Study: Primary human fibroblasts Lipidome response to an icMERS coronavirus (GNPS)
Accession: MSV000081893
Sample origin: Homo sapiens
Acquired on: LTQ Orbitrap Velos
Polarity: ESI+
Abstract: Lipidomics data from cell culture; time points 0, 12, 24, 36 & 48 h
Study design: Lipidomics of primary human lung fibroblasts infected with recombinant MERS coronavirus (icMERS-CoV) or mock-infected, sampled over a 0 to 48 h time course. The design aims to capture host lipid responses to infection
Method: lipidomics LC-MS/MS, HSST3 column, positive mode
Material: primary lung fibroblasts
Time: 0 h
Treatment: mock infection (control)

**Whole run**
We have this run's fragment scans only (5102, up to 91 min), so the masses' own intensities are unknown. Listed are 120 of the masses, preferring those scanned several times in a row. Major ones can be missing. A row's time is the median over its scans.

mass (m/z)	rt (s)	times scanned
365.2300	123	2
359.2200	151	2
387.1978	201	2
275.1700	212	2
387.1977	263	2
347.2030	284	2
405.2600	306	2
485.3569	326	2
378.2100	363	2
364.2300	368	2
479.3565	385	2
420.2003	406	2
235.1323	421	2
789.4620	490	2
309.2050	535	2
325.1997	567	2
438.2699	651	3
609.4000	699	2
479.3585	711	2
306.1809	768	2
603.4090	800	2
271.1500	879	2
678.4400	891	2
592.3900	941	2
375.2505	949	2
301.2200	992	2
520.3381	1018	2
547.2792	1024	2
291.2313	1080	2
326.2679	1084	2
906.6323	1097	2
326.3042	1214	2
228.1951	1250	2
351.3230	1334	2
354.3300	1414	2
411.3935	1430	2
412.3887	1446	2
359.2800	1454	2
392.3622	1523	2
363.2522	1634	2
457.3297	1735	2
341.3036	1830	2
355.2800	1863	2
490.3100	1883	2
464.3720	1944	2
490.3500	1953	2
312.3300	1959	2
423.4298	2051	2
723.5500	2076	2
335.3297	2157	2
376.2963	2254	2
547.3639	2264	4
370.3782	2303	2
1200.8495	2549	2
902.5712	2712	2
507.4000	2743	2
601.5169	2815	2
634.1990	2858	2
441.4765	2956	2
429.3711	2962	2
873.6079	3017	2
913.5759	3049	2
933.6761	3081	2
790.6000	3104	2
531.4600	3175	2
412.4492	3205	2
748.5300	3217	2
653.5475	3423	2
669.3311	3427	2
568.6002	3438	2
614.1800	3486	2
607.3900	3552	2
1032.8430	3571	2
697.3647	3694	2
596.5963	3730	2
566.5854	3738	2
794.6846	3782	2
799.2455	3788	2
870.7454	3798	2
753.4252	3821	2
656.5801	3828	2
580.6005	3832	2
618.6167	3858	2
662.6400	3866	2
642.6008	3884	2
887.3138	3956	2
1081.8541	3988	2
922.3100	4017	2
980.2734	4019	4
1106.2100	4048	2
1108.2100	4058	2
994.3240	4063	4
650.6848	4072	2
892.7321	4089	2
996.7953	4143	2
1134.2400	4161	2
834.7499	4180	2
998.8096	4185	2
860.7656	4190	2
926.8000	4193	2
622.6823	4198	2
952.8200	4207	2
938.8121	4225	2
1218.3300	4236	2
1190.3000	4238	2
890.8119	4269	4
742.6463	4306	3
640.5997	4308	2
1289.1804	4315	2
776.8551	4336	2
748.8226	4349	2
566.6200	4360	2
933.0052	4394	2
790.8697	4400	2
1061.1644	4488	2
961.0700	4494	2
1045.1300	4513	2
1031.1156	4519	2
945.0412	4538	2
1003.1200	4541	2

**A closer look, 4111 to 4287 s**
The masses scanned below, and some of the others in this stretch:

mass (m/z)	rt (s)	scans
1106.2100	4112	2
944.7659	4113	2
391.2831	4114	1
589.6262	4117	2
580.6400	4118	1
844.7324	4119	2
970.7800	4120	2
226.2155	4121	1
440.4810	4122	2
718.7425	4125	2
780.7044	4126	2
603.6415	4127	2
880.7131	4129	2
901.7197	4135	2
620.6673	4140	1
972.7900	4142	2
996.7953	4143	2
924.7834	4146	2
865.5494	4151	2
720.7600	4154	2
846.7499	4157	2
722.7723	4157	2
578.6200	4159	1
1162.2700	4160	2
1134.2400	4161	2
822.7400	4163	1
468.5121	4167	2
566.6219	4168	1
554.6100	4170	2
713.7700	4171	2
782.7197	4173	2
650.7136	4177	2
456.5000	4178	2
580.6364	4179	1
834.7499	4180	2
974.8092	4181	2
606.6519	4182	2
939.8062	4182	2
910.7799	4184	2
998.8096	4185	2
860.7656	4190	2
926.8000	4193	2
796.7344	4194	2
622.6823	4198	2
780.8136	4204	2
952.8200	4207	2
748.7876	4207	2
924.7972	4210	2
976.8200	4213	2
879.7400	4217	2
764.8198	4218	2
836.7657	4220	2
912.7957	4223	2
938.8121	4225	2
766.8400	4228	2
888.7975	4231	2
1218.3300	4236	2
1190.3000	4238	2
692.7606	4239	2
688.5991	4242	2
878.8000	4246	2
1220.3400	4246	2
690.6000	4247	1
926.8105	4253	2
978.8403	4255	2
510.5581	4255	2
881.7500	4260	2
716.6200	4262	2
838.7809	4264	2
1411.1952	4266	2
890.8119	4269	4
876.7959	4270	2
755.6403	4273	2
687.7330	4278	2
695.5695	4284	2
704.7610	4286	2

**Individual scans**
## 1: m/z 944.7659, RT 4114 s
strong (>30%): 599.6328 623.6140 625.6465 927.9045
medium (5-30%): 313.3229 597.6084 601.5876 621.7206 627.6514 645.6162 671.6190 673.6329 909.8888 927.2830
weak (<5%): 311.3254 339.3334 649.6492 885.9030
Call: Best ion formula, uncertain: C61H102NO6+. (p = 0.88). Likely class: Glycerolipids.
Annotated peaks:
m/z 673.6329 C41H85O6+
m/z 671.6190 C41H83O6+
m/z 649.6492 C43H85O3+
m/z 645.6162 C43H81O3+
m/z 625.6465 C41H85O3+
m/z 623.6140 C44H79O+
m/z 601.5876 C41H77O2+

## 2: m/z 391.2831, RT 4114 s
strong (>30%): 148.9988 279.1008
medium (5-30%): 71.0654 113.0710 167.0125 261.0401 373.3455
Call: Best ion formula, uncertain: C24H39O4+. This scan alone may not settle the call. Some main peaks are unassigned, so the spectrum may be mixed.

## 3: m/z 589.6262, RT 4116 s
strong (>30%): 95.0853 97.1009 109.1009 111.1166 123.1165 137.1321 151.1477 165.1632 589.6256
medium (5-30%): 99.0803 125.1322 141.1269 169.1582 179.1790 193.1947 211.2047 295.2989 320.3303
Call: Best ion formula, uncertain: C41H81O+. (p = 0.52).
Annotated peaks:
m/z 589.6256 C41H81O+ precursor
m/z 295.2989 C20H39O+
m/z 211.2047 C14H27O+
m/z 193.1947 C14H25+
m/z 179.1790 C13H23+
m/z 169.1582 C11H21O+
m/z 165.1632 C12H21+
m/z 151.1477 C11H19+
m/z 141.1269 C9H17O+
m/z 137.1321 C10H17+
m/z 125.1322 C9H17+
m/z 123.1165 C9H15+
m/z 111.1166 C8H15+
m/z 109.1009 C8H13+
m/z 99.0803 C6H11O+
m/z 97.1009 C7H13+
m/z 95.0853 C7H11+

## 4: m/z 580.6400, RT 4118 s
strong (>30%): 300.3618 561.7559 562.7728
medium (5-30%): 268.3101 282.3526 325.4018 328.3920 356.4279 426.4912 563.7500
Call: Best ion formula, uncertain: C39H82NO+. This scan alone may not settle the call.

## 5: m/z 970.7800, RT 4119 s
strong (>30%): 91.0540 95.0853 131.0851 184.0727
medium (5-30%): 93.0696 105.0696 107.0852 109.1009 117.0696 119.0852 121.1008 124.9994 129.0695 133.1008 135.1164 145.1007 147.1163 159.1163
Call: Tentative: TG 60:11 (C63H100O6, [M+NH4]+). (triacylglycerol).
Annotated peaks:
m/z 147.1163 C11H15+
m/z 145.1007 C11H13+
m/z 135.1164 C10H15+
m/z 133.1008 C10H13+
m/z 131.0851 C10H11+
m/z 129.0695 C10H9+
m/z 121.1008 C9H13+
m/z 119.0852 C9H11+
m/z 117.0696 C9H9+
m/z 109.1009 C8H13+
m/z 107.0852 C8H11+
m/z 105.0696 C8H9+
m/z 95.0853 C7H11+
m/z 93.0696 C7H9+
m/z 91.0540 C7H7+

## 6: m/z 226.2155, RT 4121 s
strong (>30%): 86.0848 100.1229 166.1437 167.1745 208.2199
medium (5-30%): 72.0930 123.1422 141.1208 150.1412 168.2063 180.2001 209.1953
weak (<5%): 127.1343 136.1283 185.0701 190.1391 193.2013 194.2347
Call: Best ion formula, uncertain: C14H28NO+. This scan alone may not settle the call. Some main peaks are unassigned, so the spectrum may be mixed.

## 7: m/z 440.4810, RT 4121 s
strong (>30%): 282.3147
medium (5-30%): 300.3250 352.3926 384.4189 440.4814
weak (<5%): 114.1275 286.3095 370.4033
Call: Composition C29H62NO+; not identified further. (p = 0.99).
Annotated peaks:
m/z 440.4814 C29H62NO+ precursor
m/z 384.4189 C25H54NO+ (loss of C4H8)
m/z 352.3926 C24H50N+ (loss of C5H12O)
m/z 300.3250 C19H42NO+ (loss of C10H20)
m/z 286.3095 C18H40NO+ (loss of C11H22)
m/z 282.3147 C19H40N+ (loss of C10H22O)
m/z 114.1275 C7H16N+

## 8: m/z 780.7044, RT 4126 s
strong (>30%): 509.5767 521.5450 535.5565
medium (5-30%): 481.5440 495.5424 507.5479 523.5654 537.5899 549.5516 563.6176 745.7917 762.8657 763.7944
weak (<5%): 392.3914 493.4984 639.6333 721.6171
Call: Composition C48H94NO6+; not identified further. This scan alone may not settle the call.

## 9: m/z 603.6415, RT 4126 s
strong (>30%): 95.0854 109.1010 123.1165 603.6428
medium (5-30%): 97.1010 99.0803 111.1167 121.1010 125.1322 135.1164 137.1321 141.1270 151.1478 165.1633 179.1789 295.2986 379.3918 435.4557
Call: Best ion formula, uncertain: C42H83O+. (p = 0.74).
Annotated peaks:
m/z 603.6428 C42H83O+ precursor
m/z 435.4557 C30H59O+ (loss of C12H24)
m/z 379.3918 C26H51O+
m/z 295.2986 C20H39O+
m/z 179.1789 C13H23+
m/z 165.1633 C12H21+
m/z 151.1478 C11H19+
m/z 141.1270 C9H17O+
m/z 137.1321 C10H17+
m/z 135.1164 C10H15+
m/z 125.1322 C9H17+
m/z 123.1165 C9H15+
m/z 121.1010 C9H13+
m/z 111.1167 C8H15+
m/z 109.1010 C8H13+
m/z 99.0803 C6H11O+
m/z 97.1010 C7H13+
m/z 95.0854 C7H11+

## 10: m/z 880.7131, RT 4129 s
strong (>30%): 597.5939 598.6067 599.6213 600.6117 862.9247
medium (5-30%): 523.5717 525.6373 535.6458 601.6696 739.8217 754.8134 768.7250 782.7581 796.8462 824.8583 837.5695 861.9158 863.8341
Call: Composition C52H99NO7P+; not identified further. This scan alone may not settle the call.

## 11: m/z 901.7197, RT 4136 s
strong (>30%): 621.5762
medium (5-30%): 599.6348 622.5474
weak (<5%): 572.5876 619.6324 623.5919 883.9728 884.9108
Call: Best ion formula, uncertain: C57H98NaO6+.

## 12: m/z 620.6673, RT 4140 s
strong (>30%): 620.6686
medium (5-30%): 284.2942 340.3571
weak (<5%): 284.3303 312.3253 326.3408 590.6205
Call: Best ion formula, uncertain: C42H86NO+. (p = 0.67).
Annotated peaks:
m/z 620.6686 C42H86NO+ precursor
m/z 340.3571 C22H46NO+
m/z 326.3408 C21H44NO+
m/z 312.3253 C20H42NO+
m/z 284.3303 C19H42N+
m/z 284.2942 C18H38NO+

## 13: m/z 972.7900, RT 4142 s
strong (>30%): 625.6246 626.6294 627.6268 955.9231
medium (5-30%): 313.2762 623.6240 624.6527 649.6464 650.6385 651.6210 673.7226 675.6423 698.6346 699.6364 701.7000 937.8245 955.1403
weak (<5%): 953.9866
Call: Best ion formula, uncertain: C63H106NO6+. This scan alone may not settle the call.

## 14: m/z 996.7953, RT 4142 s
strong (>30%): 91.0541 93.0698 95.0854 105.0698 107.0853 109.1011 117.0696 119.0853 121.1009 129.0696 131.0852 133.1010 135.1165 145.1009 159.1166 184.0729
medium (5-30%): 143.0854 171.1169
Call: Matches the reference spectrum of TG 62:12: C65H102O6, ion [M+NH4]+. Class: triacylglycerol.
Annotated peaks:
m/z 171.1169 C13H15+
m/z 159.1166 C12H15+
m/z 145.1009 C11H13+
m/z 143.0854 C11H11+
m/z 135.1165 C10H15+
m/z 133.1010 C10H13+
m/z 131.0852 C10H11+
m/z 129.0696 C10H9+
m/z 121.1009 C9H13+
m/z 119.0853 C9H11+
m/z 117.0696 C9H9+
m/z 109.1011 C8H13+
m/z 107.0853 C8H11+
m/z 105.0698 C8H9+
m/z 95.0854 C7H11+
m/z 93.0698 C7H9+
m/z 91.0541 C7H7+

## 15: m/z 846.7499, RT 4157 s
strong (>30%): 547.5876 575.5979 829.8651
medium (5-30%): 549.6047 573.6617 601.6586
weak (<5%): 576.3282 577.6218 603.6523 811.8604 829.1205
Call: Composition C53H100NO6+; not identified further. This scan alone may not settle the call.

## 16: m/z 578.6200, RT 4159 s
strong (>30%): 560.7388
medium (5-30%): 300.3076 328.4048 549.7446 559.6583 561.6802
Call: Reads as inorganic or metal-containing ion. (p = 0.65)

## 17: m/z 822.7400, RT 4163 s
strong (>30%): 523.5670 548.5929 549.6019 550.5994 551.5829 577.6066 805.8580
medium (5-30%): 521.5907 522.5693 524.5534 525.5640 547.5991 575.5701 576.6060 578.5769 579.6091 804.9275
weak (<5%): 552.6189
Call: Best ion formula, uncertain: C51H98NO6+. What was isolated is the M+2 isotope of that ion.

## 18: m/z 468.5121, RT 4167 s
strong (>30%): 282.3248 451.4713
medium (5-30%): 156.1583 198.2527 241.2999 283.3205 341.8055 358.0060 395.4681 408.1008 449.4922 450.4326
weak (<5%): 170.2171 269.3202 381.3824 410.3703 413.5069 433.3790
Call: Composition C31H66NO+; not identified further. This scan alone may not settle the call. Some main peaks are unassigned, so the spectrum may be mixed.

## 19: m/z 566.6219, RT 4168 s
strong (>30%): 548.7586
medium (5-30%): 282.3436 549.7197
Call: Composition C38H80NO+; not identified further. This scan alone may not settle the call.

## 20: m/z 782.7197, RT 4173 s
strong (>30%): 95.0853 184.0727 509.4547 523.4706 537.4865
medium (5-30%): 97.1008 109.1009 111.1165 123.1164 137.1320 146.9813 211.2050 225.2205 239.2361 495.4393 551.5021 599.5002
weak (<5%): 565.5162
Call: [M+NH4]+ of TG 45:0, C48H92O6 (rule-based lipid annotation). Only the total of carbons and double bonds is known.
Annotated peaks:
m/z 565.5162 C36H69O4+
m/z 551.5021 C35H67O4+
m/z 537.4865 C34H65O4+
m/z 523.4706 C33H63O4+
m/z 509.4547 C32H61O4+
m/z 495.4393 C31H59O4+
m/z 239.2361 C16H31O+
m/z 225.2205 C15H29O+
m/z 211.2050 C14H27O+
m/z 137.1320 C10H17+
m/z 123.1164 C9H15+
m/z 111.1165 C8H15+
m/z 109.1009 C8H13+
m/z 97.1008 C7H13+
m/z 95.0853 C7H11+

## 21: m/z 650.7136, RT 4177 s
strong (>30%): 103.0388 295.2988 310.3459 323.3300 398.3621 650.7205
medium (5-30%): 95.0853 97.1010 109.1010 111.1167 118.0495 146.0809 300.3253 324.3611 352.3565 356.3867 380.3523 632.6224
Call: Fragments with one fitting formula: 146.0809 C6H12NO3+, 118.0495 C4H8NO3+, 111.1167 C8H15+, 109.1010 C8H13+, 103.0388 C4H7O3+, 97.1010 C7H13+, 95.0853 C7H11+. No confident formula. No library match.

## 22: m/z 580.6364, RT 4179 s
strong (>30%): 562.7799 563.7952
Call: Reads as inorganic or metal-containing ion. (p = 0.80)

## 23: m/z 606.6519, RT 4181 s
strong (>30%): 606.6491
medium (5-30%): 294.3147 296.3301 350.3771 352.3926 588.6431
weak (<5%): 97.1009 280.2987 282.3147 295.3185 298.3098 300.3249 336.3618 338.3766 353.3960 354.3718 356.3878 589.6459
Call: Best ion formula, uncertain: C41H84NO+. (p = 0.61).
Annotated peaks:
m/z 606.6491 C41H84NO+ precursor
m/z 588.6431 C41H82N+ (loss of H2O)
m/z 356.3878 C23H50NO+
m/z 354.3718 C23H48NO+
m/z 352.3926 C24H50N+
m/z 350.3771 C24H48N+
m/z 338.3766 C23H48N+
m/z 300.3249 C19H42NO+
m/z 298.3098 C19H40NO+
m/z 296.3301 C20H42N+
m/z 294.3147 C20H40N+
m/z 282.3147 C19H40N+
m/z 97.1009 C7H13+
Chance of each structure for C41H83NO [M+H]+:
CCCCCCCCC=CCCCCCCCC[N+](C)([O-])CCCCCCCCCCCCCCCCCCCCCC (in silico): 19%
other: 81%

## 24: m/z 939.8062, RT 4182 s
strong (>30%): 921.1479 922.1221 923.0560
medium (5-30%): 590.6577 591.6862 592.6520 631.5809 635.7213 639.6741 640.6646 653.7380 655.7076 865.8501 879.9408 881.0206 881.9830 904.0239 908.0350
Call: Best ion formula, uncertain: C59H107N2O6+. This ion alone may not settle the call.

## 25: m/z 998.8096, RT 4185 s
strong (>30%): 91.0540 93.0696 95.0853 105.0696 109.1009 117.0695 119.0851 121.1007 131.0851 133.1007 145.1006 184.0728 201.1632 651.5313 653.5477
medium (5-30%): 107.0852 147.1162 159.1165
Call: Level 3: TG 62:11 | C65H104O6 | [M+NH4]+.
Annotated peaks:
m/z 653.5477 C43H73O4+
m/z 651.5313 C43H71O4+
m/z 201.1632 C15H21+
m/z 159.1165 C12H15+
m/z 147.1162 C11H15+
m/z 145.1006 C11H13+
m/z 133.1007 C10H13+
m/z 131.0851 C10H11+
m/z 121.1007 C9H13+
m/z 119.0851 C9H11+
m/z 117.0695 C9H9+
m/z 109.1009 C8H13+
m/z 107.0852 C8H11+
m/z 105.0696 C8H9+
m/z 95.0853 C7H11+
m/z 93.0696 C7H9+
m/z 91.0540 C7H7+

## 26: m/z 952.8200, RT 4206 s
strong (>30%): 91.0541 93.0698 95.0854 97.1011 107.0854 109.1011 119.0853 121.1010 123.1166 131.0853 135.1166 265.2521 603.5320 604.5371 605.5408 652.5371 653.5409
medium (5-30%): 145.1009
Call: Composition C61H108NO6+; not identified further. (p = 0.95) Likely class: Glycerolipids. What was isolated is the M+2 isotope of that ion.

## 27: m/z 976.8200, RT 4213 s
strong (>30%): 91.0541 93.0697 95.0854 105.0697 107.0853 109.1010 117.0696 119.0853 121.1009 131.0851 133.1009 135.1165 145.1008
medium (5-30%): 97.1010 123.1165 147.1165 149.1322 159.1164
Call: Best ion formula, uncertain: C63H110NO6+.
Annotated peaks:
m/z 159.1164 C12H15+
m/z 149.1322 C11H17+
m/z 147.1165 C11H15+
m/z 145.1008 C11H13+
m/z 135.1165 C10H15+
m/z 133.1009 C10H13+
m/z 131.0851 C10H11+
m/z 123.1165 C9H15+
m/z 121.1009 C9H13+
m/z 119.0853 C9H11+
m/z 117.0696 C9H9+
m/z 109.1010 C8H13+
m/z 107.0853 C8H11+
m/z 105.0697 C8H9+
m/z 97.1010 C7H13+
m/z 95.0854 C7H11+
m/z 93.0697 C7H9+
m/z 91.0541 C7H7+

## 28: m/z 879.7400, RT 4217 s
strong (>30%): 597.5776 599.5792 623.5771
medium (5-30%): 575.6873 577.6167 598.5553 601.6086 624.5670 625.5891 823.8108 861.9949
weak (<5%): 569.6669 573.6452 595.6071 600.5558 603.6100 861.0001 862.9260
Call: C55H100NaO6+; most likely C55H100O6 as [M+Na]+. No structure assigned. (p = 0.92). Likely class: Glycerolipids. This scan alone may not settle the call.
Annotated peaks:
m/z 623.5771 C43H75O2+
m/z 597.5776 C38H77O4+

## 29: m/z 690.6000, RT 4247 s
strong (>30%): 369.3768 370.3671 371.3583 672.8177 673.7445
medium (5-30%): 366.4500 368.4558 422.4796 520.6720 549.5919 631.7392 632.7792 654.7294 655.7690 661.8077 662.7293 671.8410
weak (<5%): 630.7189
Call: Best ion formula, uncertain: C43H80NO5+.

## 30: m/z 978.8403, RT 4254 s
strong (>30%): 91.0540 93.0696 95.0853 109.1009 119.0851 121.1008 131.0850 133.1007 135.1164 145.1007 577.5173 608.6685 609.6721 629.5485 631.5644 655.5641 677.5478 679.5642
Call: Best ion formula, uncertain: C63H112NO6+. (p = 0.65). Likely class: Glycerolipids.
Annotated peaks:
m/z 679.5642 C45H75O4+
m/z 677.5478 C45H73O4+
m/z 655.5641 C43H75O4+
m/z 631.5644 C41H75O4+
m/z 629.5485 C41H73O4+
m/z 608.6685 C41H86NO+
m/z 577.5173 C37H69O4+
m/z 145.1007 C11H13+
m/z 135.1164 C10H15+
m/z 133.1007 C10H13+
m/z 131.0850 C10H11+
m/z 121.1008 C9H13+
m/z 119.0851 C9H11+
m/z 109.1009 C8H13+
m/z 95.0853 C7H11+
m/z 93.0696 C7H9+
m/z 91.0540 C7H7+

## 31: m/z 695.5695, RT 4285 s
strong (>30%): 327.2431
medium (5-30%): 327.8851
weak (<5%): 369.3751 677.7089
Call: Composition C47H76NaO2+; not identified further. This scan alone may not settle the call. Some main peaks are unassigned, so the spectrum may be mixed.

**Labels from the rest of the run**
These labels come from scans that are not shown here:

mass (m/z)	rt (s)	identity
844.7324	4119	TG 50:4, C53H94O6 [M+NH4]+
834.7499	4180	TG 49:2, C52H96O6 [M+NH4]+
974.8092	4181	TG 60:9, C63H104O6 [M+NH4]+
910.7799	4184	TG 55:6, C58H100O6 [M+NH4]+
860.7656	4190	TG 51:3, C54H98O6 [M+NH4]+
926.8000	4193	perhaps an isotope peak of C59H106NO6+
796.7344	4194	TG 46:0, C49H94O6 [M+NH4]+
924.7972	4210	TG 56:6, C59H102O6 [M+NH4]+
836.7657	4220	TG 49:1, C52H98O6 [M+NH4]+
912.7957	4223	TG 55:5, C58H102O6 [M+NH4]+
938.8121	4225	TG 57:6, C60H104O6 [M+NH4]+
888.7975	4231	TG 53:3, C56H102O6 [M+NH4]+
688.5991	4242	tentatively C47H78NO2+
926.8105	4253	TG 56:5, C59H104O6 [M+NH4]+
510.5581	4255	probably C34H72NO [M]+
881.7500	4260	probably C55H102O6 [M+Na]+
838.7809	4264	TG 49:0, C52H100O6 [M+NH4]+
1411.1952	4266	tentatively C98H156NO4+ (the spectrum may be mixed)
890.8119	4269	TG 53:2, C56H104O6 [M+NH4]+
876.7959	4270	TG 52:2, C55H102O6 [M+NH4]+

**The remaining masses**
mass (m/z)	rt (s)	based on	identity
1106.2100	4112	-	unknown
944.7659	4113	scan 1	tentatively C61H102NO6+
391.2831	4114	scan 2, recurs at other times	tentatively C24H39O4+ (the spectrum may be mixed) (perhaps background, or a peak's tail)
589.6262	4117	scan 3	tentatively C41H81O+
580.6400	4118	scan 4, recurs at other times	tentatively C39H82NO+ (perhaps background, or a peak's tail)
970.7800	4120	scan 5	tentatively TG 60:11 or an isomer, C63H100O6 [M+NH4]+
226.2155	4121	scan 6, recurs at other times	tentatively C14H28NO+ (the spectrum may be mixed) (perhaps background, or a peak's tail)
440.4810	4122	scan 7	C29H62NO+
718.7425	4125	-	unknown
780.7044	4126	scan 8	probably C48H94NO6+
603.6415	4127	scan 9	tentatively C42H83O+
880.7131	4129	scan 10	probably C52H99NO7P+
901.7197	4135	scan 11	tentatively C57H98NaO6+
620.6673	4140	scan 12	tentatively C42H86NO+
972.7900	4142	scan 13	tentatively C63H106NO6+
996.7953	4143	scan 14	putatively TG 62:12, C65H102O6 [M+NH4]+
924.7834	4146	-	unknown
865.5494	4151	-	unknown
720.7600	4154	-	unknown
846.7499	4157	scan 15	probably C53H100NO6+
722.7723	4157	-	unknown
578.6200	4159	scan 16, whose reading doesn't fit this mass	unknown
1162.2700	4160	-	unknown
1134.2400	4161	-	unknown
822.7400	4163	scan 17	perhaps an isotope peak of C51H98NO6+
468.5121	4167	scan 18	probably C31H66NO+ (the spectrum may be mixed)
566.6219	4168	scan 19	probably C38H80NO+
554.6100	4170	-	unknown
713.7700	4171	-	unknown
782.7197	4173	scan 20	TG 45:0, C48H92O6 [M+NH4]+
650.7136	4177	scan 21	unknown
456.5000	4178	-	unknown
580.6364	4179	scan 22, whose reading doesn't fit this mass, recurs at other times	unknown (perhaps background, or a peak's tail)
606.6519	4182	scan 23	tentatively C41H84NO+
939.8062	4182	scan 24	tentatively C59H107N2O6+
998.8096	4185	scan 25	TG 62:11, C65H104O6 [M+NH4]+
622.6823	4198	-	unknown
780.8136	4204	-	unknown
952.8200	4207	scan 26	perhaps an isotope peak of C61H108NO6+
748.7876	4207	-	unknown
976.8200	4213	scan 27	tentatively C63H110NO6+
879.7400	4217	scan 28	probably C55H100O6 [M+Na]+
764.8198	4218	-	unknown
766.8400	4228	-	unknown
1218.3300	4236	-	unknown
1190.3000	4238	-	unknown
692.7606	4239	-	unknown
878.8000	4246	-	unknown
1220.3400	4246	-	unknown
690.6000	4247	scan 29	tentatively C43H80NO5+
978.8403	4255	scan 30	tentatively C63H112NO6+
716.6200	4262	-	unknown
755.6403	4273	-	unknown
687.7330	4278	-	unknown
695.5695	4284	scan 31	probably C47H76NaO2+ (the spectrum may be mixed)
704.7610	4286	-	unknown